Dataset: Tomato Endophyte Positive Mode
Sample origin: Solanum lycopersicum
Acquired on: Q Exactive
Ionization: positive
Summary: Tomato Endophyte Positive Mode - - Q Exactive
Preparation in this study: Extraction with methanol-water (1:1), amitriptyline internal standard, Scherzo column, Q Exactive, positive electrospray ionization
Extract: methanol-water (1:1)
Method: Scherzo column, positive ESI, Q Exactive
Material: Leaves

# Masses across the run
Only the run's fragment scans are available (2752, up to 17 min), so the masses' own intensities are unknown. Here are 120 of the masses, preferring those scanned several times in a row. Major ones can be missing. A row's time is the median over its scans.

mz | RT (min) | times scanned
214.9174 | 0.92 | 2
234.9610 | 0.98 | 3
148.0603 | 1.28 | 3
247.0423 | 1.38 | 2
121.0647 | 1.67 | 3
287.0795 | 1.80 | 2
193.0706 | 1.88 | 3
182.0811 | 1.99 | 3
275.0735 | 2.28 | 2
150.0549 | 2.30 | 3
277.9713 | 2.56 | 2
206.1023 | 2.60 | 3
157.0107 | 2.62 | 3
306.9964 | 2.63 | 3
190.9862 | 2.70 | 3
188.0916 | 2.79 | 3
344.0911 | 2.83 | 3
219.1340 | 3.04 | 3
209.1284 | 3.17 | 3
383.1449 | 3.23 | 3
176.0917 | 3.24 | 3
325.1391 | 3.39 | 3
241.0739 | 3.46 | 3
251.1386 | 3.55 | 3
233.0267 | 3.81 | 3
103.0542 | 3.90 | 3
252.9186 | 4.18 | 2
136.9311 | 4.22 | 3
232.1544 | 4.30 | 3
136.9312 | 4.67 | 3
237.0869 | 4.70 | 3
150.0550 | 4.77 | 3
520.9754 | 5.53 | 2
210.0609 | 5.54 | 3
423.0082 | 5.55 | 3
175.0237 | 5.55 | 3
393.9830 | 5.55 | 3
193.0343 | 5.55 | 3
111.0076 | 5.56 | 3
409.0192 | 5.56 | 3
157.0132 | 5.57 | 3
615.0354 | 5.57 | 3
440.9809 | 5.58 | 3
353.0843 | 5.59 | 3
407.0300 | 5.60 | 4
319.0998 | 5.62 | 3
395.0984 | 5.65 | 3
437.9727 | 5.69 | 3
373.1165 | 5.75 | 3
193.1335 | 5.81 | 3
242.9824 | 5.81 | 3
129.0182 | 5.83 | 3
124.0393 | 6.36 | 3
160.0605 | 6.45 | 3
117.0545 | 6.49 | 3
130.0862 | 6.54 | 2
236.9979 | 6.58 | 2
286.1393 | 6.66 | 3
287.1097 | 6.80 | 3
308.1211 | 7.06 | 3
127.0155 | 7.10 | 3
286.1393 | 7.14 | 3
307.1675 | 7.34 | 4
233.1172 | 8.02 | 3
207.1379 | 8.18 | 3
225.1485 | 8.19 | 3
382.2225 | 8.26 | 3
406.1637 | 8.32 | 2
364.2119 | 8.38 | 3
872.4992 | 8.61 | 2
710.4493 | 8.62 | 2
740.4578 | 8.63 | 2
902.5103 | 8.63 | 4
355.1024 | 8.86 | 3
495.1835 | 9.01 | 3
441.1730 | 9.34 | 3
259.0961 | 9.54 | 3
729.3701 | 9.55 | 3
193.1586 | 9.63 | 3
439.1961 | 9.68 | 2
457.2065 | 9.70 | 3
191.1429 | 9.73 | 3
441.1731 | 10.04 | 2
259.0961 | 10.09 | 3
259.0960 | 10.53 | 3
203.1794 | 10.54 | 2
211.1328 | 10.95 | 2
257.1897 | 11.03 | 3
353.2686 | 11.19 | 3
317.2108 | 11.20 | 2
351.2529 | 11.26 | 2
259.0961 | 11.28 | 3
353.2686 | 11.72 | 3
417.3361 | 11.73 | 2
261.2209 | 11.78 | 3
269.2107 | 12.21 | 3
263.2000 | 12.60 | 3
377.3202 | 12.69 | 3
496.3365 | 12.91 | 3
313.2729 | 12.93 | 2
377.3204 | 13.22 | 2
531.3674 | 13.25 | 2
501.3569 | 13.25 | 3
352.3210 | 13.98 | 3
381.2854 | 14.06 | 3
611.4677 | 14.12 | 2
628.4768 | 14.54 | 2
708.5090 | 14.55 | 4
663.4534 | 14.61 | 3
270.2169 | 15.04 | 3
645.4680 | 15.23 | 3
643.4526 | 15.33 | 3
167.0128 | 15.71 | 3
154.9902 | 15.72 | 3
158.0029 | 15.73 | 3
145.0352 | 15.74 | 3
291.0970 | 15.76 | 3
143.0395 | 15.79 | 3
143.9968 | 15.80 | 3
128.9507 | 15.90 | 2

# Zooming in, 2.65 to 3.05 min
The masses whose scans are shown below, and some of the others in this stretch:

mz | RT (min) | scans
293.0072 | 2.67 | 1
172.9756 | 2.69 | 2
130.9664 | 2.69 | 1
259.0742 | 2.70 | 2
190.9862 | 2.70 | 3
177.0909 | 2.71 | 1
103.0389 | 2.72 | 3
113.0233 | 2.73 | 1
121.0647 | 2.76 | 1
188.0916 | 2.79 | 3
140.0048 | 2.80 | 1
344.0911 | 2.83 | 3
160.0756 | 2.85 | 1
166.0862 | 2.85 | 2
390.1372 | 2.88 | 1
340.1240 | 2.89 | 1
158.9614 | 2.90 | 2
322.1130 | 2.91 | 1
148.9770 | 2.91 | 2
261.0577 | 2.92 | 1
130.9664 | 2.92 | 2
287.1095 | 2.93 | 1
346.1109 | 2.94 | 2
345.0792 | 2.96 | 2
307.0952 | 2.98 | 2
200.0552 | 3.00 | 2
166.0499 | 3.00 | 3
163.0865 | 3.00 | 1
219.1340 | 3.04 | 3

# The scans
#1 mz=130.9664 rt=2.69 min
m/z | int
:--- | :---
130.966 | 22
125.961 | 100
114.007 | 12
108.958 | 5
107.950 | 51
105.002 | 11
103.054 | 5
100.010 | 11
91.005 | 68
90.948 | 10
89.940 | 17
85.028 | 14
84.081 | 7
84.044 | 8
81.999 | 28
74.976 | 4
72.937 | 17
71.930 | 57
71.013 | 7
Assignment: Likely iron adduct ion: FeC2H5NO2+. (p = 0.97)

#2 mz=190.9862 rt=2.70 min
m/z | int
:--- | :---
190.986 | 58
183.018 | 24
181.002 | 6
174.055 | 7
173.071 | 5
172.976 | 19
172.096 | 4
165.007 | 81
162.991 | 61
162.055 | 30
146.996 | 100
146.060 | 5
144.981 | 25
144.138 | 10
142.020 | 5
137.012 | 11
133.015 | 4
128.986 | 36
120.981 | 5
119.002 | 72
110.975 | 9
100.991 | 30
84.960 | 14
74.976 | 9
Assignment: Likely calcium adduct ion: CaC4H7O6+. (p = 0.96)

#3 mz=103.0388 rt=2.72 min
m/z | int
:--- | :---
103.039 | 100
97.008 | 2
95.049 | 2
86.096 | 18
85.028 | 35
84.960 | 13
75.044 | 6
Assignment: Mass differences fit H2O to 85.028, CO to 75.044. Low-mass fragments fit 85.028 C4H5O2+, 75.044 C3H7O2+.

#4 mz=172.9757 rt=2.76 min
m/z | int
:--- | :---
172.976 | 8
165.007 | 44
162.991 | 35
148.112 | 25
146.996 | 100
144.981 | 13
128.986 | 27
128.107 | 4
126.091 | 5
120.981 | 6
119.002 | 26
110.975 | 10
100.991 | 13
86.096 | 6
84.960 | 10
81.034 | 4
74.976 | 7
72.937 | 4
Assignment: Likely calcium adduct ion: CaC4H5O5+. (p = 0.86)

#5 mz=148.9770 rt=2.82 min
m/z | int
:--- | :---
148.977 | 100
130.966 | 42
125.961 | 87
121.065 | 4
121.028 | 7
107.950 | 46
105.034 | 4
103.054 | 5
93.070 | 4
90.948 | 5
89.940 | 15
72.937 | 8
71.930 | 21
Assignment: Likely iron adduct ion: FeC2H7NO3+. (p = 0.97)

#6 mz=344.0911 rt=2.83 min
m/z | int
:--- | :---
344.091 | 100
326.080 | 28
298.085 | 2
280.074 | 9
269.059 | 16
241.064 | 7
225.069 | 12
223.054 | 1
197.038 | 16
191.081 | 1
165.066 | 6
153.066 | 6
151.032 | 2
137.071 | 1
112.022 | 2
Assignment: Ion C13H18N3O6S+, likely [M+H]+ of C13H17N3O6S; structure open. (p = 0.72).
Annotated peaks: m/z 344.091 C13H18N3O6S+ precursor; m/z 326.080 C13H16N3O5S+; m/z 298.085 C12H16N3O4S+; m/z 280.074 C12H14N3O3S+; m/z 269.059 C11H13N2O4S+; m/z 241.064 C10H13N2O3S+; m/z 225.069 C10H13N2O2S+; m/z 223.054 C10H11N2O2S+; m/z 197.038 C8H9N2O2S+; m/z 191.081 C10H11N2O2+; m/z 165.066 C8H9N2O2+; m/z 153.066 C7H9N2O2+; m/z 151.032 C7H7N2S+; m/z 137.071 C7H9N2O+; m/z 112.022 C5H6NS+

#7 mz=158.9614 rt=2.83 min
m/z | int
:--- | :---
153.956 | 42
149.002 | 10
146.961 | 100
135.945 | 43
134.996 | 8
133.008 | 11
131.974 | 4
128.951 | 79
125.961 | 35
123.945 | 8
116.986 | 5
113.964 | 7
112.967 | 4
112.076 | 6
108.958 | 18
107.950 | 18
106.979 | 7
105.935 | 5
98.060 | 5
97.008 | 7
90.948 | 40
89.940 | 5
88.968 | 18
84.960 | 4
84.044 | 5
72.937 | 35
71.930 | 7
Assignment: Likely salt cluster ion. (p = 0.80)

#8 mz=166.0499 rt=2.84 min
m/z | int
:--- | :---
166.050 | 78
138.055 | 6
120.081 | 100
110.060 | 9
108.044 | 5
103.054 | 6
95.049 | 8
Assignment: Ion formula C8H8NO3+; adduct and structure open. A better scan would help confirm this. Much of the strong signal is not assigned to this ion.

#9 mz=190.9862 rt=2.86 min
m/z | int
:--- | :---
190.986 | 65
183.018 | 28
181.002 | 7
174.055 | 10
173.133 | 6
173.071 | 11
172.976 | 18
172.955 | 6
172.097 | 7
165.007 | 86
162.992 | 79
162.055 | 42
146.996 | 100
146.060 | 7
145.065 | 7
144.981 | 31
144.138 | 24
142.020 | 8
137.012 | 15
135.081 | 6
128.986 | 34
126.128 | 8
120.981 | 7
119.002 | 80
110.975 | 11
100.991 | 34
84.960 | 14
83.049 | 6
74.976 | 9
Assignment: Likely calcium adduct ion: CaC4H7O6+. (p = 0.96)

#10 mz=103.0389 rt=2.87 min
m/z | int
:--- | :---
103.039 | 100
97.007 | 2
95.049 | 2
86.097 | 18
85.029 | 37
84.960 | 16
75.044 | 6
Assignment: Mass differences fit H2O to 85.029, CO to 75.044. Low-mass fragments fit 85.029 C4H5O2+, 75.044 C3H7O2+.

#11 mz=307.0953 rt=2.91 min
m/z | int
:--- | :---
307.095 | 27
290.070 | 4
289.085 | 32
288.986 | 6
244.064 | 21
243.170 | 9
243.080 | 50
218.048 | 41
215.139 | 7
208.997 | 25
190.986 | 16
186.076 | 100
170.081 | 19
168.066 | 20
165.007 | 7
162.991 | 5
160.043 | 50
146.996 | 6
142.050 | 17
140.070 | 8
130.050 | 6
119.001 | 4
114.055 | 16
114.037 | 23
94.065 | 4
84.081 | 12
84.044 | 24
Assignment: Tentative composition C11H19N2O6S+. (p = 0.52).
Annotated peaks: m/z 307.095 C11H19N2O6S+ precursor; m/z 290.070 C11H16NO6S+; m/z 289.085 C11H17N2O5S+; m/z 244.064 C10H14NO4S+; m/z 243.080 C10H15N2O3S+; m/z 218.048 C8H12NO4S+; m/z 215.139 C10H19N2O3+; m/z 186.076 C8H12NO4+; m/z 170.081 C8H12NO3+; m/z 168.066 C8H10NO3+; m/z 160.043 C6H10NO2S+; m/z 142.050 C6H8NO3+; m/z 140.070 C7H10NO2+; m/z 130.050 C5H8NO3+; m/z 114.055 C5H8NO2+; m/z 114.037 C5H8NS+; m/z 94.065 C6H8N+; m/z 84.081 C5H10N+; m/z 84.044 C4H6NO+

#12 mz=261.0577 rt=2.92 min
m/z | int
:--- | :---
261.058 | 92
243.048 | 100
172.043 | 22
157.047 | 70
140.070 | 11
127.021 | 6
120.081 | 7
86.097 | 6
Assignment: Tentative composition C8H14NaO8+. Another ion of the same compound would help confirm this. (p = 0.76).
Annotated peaks: m/z 261.058 C8H14NaO8+ precursor; m/z 243.048 C8H12NaO7+; m/z 157.047 C5H10NaO4+

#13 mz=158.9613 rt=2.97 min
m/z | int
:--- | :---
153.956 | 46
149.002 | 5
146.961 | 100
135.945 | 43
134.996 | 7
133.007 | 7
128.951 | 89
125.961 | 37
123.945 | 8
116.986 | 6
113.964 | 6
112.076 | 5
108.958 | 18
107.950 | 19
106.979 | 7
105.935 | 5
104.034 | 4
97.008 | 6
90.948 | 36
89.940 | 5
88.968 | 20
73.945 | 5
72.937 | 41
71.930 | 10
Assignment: Likely salt cluster ion. (p = 0.80)

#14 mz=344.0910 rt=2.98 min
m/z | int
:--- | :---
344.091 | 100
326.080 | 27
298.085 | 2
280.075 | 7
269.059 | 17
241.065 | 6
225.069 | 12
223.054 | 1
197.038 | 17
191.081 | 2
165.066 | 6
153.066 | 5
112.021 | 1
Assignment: Ion C13H18N3O6S+, likely [M+H]+ of C13H17N3O6S; structure open. (p = 0.72).
Annotated peaks: m/z 344.091 C13H18N3O6S+ precursor; m/z 326.080 C13H16N3O5S+; m/z 298.085 C12H16N3O4S+; m/z 280.075 C12H14N3O3S+; m/z 269.059 C11H13N2O4S+; m/z 241.065 C10H13N2O3S+; m/z 225.069 C10H13N2O2S+; m/z 223.054 C10H11N2O2S+; m/z 197.038 C8H9N2O2S+; m/z 191.081 C10H11N2O2+; m/z 165.066 C8H9N2O2+; m/z 153.066 C7H9N2O2+; m/z 112.021 C5H6NS+

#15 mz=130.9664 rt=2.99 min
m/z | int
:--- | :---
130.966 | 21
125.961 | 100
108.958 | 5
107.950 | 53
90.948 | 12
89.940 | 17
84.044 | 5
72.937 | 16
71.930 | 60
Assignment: Likely inorganic or metal-containing ion. (p = 0.80)

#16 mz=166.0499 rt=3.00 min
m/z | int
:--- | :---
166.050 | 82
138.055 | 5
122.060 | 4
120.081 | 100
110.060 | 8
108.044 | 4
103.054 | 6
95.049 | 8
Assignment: Ion formula C8H8NO3+; adduct and structure open. A better scan would help confirm this.

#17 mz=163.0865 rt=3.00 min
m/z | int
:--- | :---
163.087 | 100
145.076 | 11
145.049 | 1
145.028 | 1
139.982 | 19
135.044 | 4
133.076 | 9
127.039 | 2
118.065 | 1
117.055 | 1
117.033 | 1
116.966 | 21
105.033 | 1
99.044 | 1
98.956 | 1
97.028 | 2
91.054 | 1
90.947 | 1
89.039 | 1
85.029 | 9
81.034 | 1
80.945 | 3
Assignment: Tentative composition C9H11N2O+.

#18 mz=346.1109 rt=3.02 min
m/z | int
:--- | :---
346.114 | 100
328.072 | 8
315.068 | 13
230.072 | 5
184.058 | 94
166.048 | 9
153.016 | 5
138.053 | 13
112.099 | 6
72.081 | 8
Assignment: Mass differences fit CH5N to 315.068, C6H10O5 to 184.058. Formula candidates: C12H21NNaO9+, score 0.64. If right, neutral C12H21NO9, [M+Na]+. Under C12H21NNaO9+: assigned ions: 315.068 C11H16NaO9+, 184.058 C6H11NNaO4+, 166.048 C6H9NNaO3+, 153.016 C5H6NaO4+, 138.053 C5H9NNaO2+, 72.081 C4H10N+.

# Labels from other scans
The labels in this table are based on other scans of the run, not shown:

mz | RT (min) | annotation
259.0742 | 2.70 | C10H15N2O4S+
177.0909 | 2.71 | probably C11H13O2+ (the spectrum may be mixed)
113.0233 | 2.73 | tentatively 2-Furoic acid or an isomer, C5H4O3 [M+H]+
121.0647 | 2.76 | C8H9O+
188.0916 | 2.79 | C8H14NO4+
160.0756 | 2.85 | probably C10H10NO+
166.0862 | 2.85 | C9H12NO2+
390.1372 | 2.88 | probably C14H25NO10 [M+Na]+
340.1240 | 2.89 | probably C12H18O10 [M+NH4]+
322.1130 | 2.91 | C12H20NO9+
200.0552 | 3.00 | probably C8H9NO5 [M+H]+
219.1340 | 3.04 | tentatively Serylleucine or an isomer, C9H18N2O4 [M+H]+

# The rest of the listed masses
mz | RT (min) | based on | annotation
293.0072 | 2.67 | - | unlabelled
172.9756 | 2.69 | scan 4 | probably a calcium adduct ion
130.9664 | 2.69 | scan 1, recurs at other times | probably an iron adduct ion (perhaps background, or a peak's tail)
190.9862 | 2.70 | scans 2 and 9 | probably a calcium adduct ion
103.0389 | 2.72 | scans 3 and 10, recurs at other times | unlabelled (perhaps background, or a peak's tail)
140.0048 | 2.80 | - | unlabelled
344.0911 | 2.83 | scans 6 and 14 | probably C13H17N3O6S [M+H]+
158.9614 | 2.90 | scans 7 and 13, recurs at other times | probably a salt cluster ion (perhaps background, or a peak's tail)
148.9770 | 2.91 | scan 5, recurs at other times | probably an iron adduct ion (perhaps background, or a peak's tail)
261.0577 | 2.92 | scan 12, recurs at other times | tentatively C8H14NaO8+ (perhaps background, or a peak's tail)
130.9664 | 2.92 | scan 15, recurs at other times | probably an inorganic or metal-containing ion (perhaps background, or a peak's tail)
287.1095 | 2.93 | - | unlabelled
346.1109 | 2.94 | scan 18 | unlabelled
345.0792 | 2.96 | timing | probably [M+Na]+ of the molecule that gives 340.1240 (C12H18O10)
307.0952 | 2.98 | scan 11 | tentatively C11H19N2O6S+
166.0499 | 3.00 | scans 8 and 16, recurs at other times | probably C8H8NO3+ (the spectrum may be mixed) (perhaps background, or a peak's tail)
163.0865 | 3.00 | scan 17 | tentatively C9H11N2O+

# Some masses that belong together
- At 2.89 min, 2 masses probably come from one molecule, C12H18O10: 340.1240 [M+NH4]+ and 345.0792 [M+Na]+.